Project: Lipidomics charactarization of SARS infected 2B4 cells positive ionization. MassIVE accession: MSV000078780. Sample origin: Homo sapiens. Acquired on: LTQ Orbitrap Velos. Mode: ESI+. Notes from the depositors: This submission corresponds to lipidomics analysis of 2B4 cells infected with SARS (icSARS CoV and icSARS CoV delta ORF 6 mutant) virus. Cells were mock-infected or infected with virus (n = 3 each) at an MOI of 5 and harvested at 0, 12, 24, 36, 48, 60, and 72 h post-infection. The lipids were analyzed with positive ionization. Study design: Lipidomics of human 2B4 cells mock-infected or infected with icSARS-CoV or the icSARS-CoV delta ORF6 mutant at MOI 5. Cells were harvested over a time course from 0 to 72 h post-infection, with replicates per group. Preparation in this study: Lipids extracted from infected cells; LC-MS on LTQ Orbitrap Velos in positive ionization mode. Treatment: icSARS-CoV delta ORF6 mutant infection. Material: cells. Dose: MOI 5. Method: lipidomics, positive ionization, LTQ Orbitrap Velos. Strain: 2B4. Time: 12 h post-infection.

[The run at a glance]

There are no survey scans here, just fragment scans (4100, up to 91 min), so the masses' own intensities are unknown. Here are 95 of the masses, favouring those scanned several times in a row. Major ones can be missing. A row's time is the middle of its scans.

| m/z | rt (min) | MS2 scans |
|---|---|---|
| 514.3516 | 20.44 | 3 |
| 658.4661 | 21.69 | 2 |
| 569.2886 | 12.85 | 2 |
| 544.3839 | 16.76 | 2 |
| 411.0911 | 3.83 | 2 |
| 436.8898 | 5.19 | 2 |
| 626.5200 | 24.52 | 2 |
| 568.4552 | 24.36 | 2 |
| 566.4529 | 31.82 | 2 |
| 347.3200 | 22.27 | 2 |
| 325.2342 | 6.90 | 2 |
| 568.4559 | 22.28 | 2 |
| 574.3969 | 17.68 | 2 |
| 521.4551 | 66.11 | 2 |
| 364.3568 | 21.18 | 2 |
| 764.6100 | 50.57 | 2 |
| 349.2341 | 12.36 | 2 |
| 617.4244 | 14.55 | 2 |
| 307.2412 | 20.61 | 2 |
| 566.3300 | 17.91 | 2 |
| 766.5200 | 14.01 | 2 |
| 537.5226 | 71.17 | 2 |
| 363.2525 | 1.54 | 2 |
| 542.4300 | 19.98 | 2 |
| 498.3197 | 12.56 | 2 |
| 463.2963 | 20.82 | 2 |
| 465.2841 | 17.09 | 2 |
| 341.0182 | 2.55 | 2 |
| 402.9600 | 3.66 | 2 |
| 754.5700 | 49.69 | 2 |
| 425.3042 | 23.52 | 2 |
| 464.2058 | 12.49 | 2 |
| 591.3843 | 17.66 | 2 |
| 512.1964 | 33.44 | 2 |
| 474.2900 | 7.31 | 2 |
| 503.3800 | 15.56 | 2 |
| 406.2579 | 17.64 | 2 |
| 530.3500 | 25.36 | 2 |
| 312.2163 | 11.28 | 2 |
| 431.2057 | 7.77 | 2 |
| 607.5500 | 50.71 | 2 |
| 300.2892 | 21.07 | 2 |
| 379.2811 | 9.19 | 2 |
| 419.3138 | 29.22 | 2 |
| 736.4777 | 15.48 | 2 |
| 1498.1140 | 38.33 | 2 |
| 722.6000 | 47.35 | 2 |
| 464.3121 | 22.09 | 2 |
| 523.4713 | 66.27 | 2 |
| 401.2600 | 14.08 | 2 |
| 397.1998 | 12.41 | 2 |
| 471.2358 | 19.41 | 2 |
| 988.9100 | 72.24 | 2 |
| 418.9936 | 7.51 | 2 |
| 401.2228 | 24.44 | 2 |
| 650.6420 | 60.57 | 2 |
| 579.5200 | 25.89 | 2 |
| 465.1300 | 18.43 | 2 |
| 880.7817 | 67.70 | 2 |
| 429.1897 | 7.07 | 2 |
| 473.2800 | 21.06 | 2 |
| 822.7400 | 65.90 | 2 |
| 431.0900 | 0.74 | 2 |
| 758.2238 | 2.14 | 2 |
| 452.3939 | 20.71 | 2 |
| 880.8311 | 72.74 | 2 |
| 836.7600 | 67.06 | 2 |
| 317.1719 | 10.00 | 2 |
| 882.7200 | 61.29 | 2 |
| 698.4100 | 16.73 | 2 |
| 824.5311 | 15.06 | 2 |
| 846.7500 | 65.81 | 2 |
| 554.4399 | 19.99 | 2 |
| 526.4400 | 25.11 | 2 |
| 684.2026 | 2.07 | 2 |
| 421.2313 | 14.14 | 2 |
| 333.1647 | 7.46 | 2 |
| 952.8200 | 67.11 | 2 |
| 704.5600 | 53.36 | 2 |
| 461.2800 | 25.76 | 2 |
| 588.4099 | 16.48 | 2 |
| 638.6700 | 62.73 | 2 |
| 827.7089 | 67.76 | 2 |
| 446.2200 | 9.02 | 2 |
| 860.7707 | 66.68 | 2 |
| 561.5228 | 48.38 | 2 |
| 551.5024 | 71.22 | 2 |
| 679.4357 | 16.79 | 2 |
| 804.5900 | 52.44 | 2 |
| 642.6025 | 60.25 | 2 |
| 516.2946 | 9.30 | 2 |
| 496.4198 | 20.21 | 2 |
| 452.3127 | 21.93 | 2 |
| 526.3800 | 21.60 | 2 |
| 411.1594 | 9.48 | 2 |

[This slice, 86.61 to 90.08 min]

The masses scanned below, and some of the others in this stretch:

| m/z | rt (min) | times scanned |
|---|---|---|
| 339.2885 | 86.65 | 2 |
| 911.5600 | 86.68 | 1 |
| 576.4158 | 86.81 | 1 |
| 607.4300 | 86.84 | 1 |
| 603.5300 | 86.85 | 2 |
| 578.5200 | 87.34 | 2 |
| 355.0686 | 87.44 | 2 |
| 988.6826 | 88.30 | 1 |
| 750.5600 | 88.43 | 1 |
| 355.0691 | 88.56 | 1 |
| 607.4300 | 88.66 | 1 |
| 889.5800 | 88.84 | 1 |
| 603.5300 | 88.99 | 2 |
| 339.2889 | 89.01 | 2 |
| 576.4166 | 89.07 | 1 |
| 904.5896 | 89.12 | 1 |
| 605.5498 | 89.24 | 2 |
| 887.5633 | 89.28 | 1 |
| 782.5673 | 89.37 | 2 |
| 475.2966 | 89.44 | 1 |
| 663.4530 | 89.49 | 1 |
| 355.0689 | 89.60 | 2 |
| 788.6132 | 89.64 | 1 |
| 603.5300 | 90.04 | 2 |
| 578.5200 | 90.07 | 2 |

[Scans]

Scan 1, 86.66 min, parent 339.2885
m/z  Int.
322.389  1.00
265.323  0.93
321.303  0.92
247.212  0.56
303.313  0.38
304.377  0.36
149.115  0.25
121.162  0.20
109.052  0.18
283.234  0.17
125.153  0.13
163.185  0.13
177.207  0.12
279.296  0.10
Tentative composition C21H39O3+. This scan alone may not settle the call. Much of the strong signal is not assigned to this ion.

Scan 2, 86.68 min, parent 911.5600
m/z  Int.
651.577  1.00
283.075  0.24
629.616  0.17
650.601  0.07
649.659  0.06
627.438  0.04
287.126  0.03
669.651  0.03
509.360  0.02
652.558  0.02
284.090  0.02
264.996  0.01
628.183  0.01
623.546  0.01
Ion formula C47H85NaO13P+; adduct and structure open. This scan alone may not settle the call.

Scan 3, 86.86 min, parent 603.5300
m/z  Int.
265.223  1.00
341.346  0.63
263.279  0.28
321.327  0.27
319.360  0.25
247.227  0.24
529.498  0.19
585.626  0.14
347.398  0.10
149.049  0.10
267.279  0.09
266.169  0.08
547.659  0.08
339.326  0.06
Ion formula C39H71O4+; adduct and structure open. This scan alone may not settle the call. Much of the strong signal is not assigned to this ion.

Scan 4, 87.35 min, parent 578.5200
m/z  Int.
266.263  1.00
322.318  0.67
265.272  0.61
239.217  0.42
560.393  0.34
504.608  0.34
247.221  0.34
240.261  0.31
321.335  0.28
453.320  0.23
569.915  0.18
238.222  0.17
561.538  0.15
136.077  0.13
Tentative composition C37H69O4+. The selected precursor is its M+1 isotope peak.

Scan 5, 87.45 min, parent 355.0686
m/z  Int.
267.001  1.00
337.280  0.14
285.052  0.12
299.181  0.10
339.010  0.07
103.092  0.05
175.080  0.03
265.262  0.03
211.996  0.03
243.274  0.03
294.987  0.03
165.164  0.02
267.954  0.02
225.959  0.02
Likely siloxane background ion. This scan alone may not settle the call. (p = 0.93)

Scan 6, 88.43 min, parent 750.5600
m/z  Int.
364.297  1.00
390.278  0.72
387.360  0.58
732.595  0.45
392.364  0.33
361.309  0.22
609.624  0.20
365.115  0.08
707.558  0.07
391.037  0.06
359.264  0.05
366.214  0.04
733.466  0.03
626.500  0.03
Candidate ion formulas, none certain: C40H81NO9P+ 0.34.

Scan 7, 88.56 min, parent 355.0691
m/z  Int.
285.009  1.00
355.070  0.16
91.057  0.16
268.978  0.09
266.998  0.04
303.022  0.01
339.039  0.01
Likely siloxane background ion. (p = 0.95)

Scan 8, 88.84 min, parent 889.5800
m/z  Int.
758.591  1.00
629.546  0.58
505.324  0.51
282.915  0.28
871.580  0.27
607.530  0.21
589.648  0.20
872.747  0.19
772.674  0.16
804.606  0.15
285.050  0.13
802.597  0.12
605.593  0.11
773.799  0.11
Tentative composition C47H86O13P+. Another ion of the same compound would help confirm this.

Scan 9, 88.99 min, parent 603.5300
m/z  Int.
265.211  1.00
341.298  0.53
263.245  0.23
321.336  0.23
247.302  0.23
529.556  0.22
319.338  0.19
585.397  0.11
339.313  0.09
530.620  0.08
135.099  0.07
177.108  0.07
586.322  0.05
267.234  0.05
Ion formula C39H71O4+; adduct and structure open. This scan alone may not settle the call. Much of the strong signal is not assigned to this ion.

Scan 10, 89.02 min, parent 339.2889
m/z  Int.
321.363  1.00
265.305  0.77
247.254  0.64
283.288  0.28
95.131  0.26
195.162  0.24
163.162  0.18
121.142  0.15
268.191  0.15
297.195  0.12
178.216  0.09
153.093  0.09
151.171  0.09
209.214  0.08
Ion formula C21H39O3+; adduct and structure open. This scan alone may not settle the call. Much of the strong signal is not assigned to this ion.

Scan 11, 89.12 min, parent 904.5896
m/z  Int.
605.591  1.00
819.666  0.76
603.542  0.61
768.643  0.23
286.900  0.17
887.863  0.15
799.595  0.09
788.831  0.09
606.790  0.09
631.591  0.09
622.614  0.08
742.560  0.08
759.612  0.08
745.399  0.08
Tentative composition C47H87NO13P+. (p = 0.53).
Fragment ions: 605.591: C43H75N+•; 622.614: C40H80NO3+

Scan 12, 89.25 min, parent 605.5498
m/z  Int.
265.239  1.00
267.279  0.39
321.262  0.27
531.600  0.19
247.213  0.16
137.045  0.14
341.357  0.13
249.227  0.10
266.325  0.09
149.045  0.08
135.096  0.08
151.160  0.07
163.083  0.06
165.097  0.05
Ion formula C39H73O4+; adduct and structure open. This scan alone may not settle the call.

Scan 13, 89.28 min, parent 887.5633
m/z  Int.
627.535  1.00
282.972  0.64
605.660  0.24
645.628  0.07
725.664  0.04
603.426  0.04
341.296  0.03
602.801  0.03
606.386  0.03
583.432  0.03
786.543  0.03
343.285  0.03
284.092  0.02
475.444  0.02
Likely the lipid PI 38:4 (C47H83O13P, [M+H]+). (p = 0.73).
Fragment ions: 627.535: C41H71O4+

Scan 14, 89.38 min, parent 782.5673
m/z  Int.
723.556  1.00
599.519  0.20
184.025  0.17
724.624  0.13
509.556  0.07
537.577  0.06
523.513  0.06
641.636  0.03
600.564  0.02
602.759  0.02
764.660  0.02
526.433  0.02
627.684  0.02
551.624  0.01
Tentative composition C44H81NO8P+. (p = 0.61).
Fragment ions: 184.025: C7H6NO5+; 723.556: C42H78NO6P+•

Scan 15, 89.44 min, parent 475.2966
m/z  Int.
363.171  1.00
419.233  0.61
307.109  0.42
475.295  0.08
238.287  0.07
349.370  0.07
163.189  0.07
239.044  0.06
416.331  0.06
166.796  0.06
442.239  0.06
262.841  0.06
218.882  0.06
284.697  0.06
Tentative composition C28H44O4P+. This spectrum alone may not be enough to confirm it. (p = 0.63).
Fragment ions: 307.109: C16H20O4P+; 363.171: C20H28O4P+; 419.233: C24H36O4P+; 475.295: C28H44O4P+ precursor
Possible structures for C28H43O4P [M+H]+ (probability): bis(2,4-ditert-butylphenyl) hydrogen phosphate, CC(C)(C)c1ccc(OP(=O)(O)Oc2ccc(C(C)(C)C)cc2C(C)(C)C)c(C(C)(C)C)c1 0.19; bis(3,5-ditert-butyl-4-hydroxyphenyl)phosphinic acid, CC(C)(C)c1cc(P(=O)(O)c2cc(C(C)(C)C)c(O)c(C(C)(C)C)c2)cc(C(C)(C)C)c1O 0.03; CC(C)(C)c1cc(-c2cc(C(C)(C)C)cc(C(C)(C)C)c2OP(O)O)c(O)c(C(C)(C)C)c1 0.03; bis(3,5-ditert-butylphenyl) hydrogen phosphate, CC(C)(C)c1cc(OP(=O)(O)Oc2cc(C(C)(C)C)cc(C(C)(C)C)c2)cc(C(C)(C)C)c1 0.03; other 0.72

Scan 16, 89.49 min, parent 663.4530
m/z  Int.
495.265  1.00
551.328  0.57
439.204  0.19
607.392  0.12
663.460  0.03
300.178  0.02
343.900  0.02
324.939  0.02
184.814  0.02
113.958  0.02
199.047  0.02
Likely Tris(2,4-di-tert-butylphenyl)phosphate, CC(C)(C)c1ccc(OP(=O)(Oc2ccc(C(C)(C)C)cc2C(C)(C)C)Oc2ccc(C(C)(C)C)cc2C(C)(C)C)c(C(C)(C)C)c1 or a close isomer (C42H63O4P, [M+H]+). (p = 0.75). Likely class: Organic phosphoric acids and derivatives.
Fragment ions: 439.204: C26H32O4P+; 495.265: C30H40O4P+; 551.328: C34H48O4P+; 607.392: C38H56O4P+; 663.460: C42H64O4P+ precursor
Possible structures for C42H63O4P [M+H]+ (probability): Tris(2,4-di-tert-butylphenyl)phosphate, CC(C)(C)c1ccc(OP(=O)(Oc2ccc(C(C)(C)C)cc2C(C)(C)C)Oc2ccc(C(C)(C)C)cc2C(C)(C)C)c(C(C)(C)C)c1 0.43; tris(3,5-ditert-butylphenyl) phosphate, CC(C)(C)c1cc(OP(=O)(Oc2cc(C(C)(C)C)cc(C(C)(C)C)c2)Oc2cc(C(C)(C)C)cc(C(C)(C)C)c2)cc(C(C)(C)C)c1 0.04; other 0.53

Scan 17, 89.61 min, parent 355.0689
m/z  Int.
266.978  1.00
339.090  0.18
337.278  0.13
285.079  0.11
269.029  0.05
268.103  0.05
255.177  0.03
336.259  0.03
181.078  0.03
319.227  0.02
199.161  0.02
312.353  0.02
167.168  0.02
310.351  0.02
Likely siloxane background ion. This scan alone may not settle the call. (p = 0.93)

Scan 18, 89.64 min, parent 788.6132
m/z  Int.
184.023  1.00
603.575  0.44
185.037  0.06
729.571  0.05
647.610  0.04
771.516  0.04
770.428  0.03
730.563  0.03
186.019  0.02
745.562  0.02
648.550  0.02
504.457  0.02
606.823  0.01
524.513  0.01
Tentatively the lipid PC 36:1 (C44H86NO8P, [M+H]+). This scan alone may not settle the call. (p = 0.62).
Fragment ions: 184.023: C7H6NO5+; 185.037: C8H10O3P+; 603.575: C43H73N+•; 647.610: C39H84O4P+

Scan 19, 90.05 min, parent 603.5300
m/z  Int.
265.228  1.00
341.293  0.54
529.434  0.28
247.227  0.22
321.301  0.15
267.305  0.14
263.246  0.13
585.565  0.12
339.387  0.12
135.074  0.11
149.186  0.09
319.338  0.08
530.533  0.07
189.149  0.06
Ion formula C39H71O4+; adduct and structure open. This scan alone may not settle the call. Much of the strong signal is not assigned to this ion.

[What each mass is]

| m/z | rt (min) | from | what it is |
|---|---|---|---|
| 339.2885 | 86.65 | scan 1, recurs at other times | tentatively C21H39O3+ (the spectrum may be mixed) (perhaps background, or a peak's tail) |
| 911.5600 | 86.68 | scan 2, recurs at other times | probably C47H85NaO13P+ (perhaps background, or a peak's tail) |
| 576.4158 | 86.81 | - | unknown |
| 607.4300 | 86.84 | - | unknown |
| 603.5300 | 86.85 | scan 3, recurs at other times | probably C39H71O4+ (the spectrum may be mixed) (perhaps background, or a peak's tail) |
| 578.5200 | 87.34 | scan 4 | perhaps an isotope peak of C37H69O4+ |
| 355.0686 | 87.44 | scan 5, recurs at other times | probably a siloxane background ion (perhaps background, or a peak's tail) |
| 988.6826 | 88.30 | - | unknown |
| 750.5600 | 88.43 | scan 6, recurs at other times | unknown (perhaps background, or a peak's tail) |
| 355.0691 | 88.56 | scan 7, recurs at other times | probably a siloxane background ion (perhaps background, or a peak's tail) |
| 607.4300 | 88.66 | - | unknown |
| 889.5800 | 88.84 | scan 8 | tentatively C47H86O13P+ |
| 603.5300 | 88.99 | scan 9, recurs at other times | probably C39H71O4+ (the spectrum may be mixed) (perhaps background, or a peak's tail) |
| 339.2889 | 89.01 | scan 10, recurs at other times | probably C21H39O3+ (the spectrum may be mixed) (perhaps background, or a peak's tail) |
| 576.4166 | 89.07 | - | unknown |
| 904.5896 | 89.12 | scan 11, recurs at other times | tentatively C47H87NO13P+ (perhaps background, or a peak's tail) |
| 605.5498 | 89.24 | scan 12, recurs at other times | probably C39H73O4+ (perhaps background, or a peak's tail) |
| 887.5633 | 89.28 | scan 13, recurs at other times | likely PI 38:4, C47H83O13P [M+H]+ (perhaps background, or a peak's tail) |
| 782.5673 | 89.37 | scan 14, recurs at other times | tentatively C44H81NO8P+ (perhaps background, or a peak's tail) |
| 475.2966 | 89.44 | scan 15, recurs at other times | tentatively C28H44O4P+ (perhaps background, or a peak's tail) |
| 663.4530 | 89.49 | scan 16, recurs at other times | likely Tris(2,4-di-tert-butylphenyl)phosphate or an isomer, C42H63O4P [M+H]+, usually a lab contaminant (perhaps background, or a peak's tail) |
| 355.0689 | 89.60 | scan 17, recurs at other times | probably a siloxane background ion (perhaps background, or a peak's tail) |
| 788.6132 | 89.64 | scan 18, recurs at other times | tentatively PC 36:1, C44H86NO8P [M+H]+ (perhaps background, or a peak's tail) |
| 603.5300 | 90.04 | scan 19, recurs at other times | probably C39H71O4+ (the spectrum may be mixed) (perhaps background, or a peak's tail) |
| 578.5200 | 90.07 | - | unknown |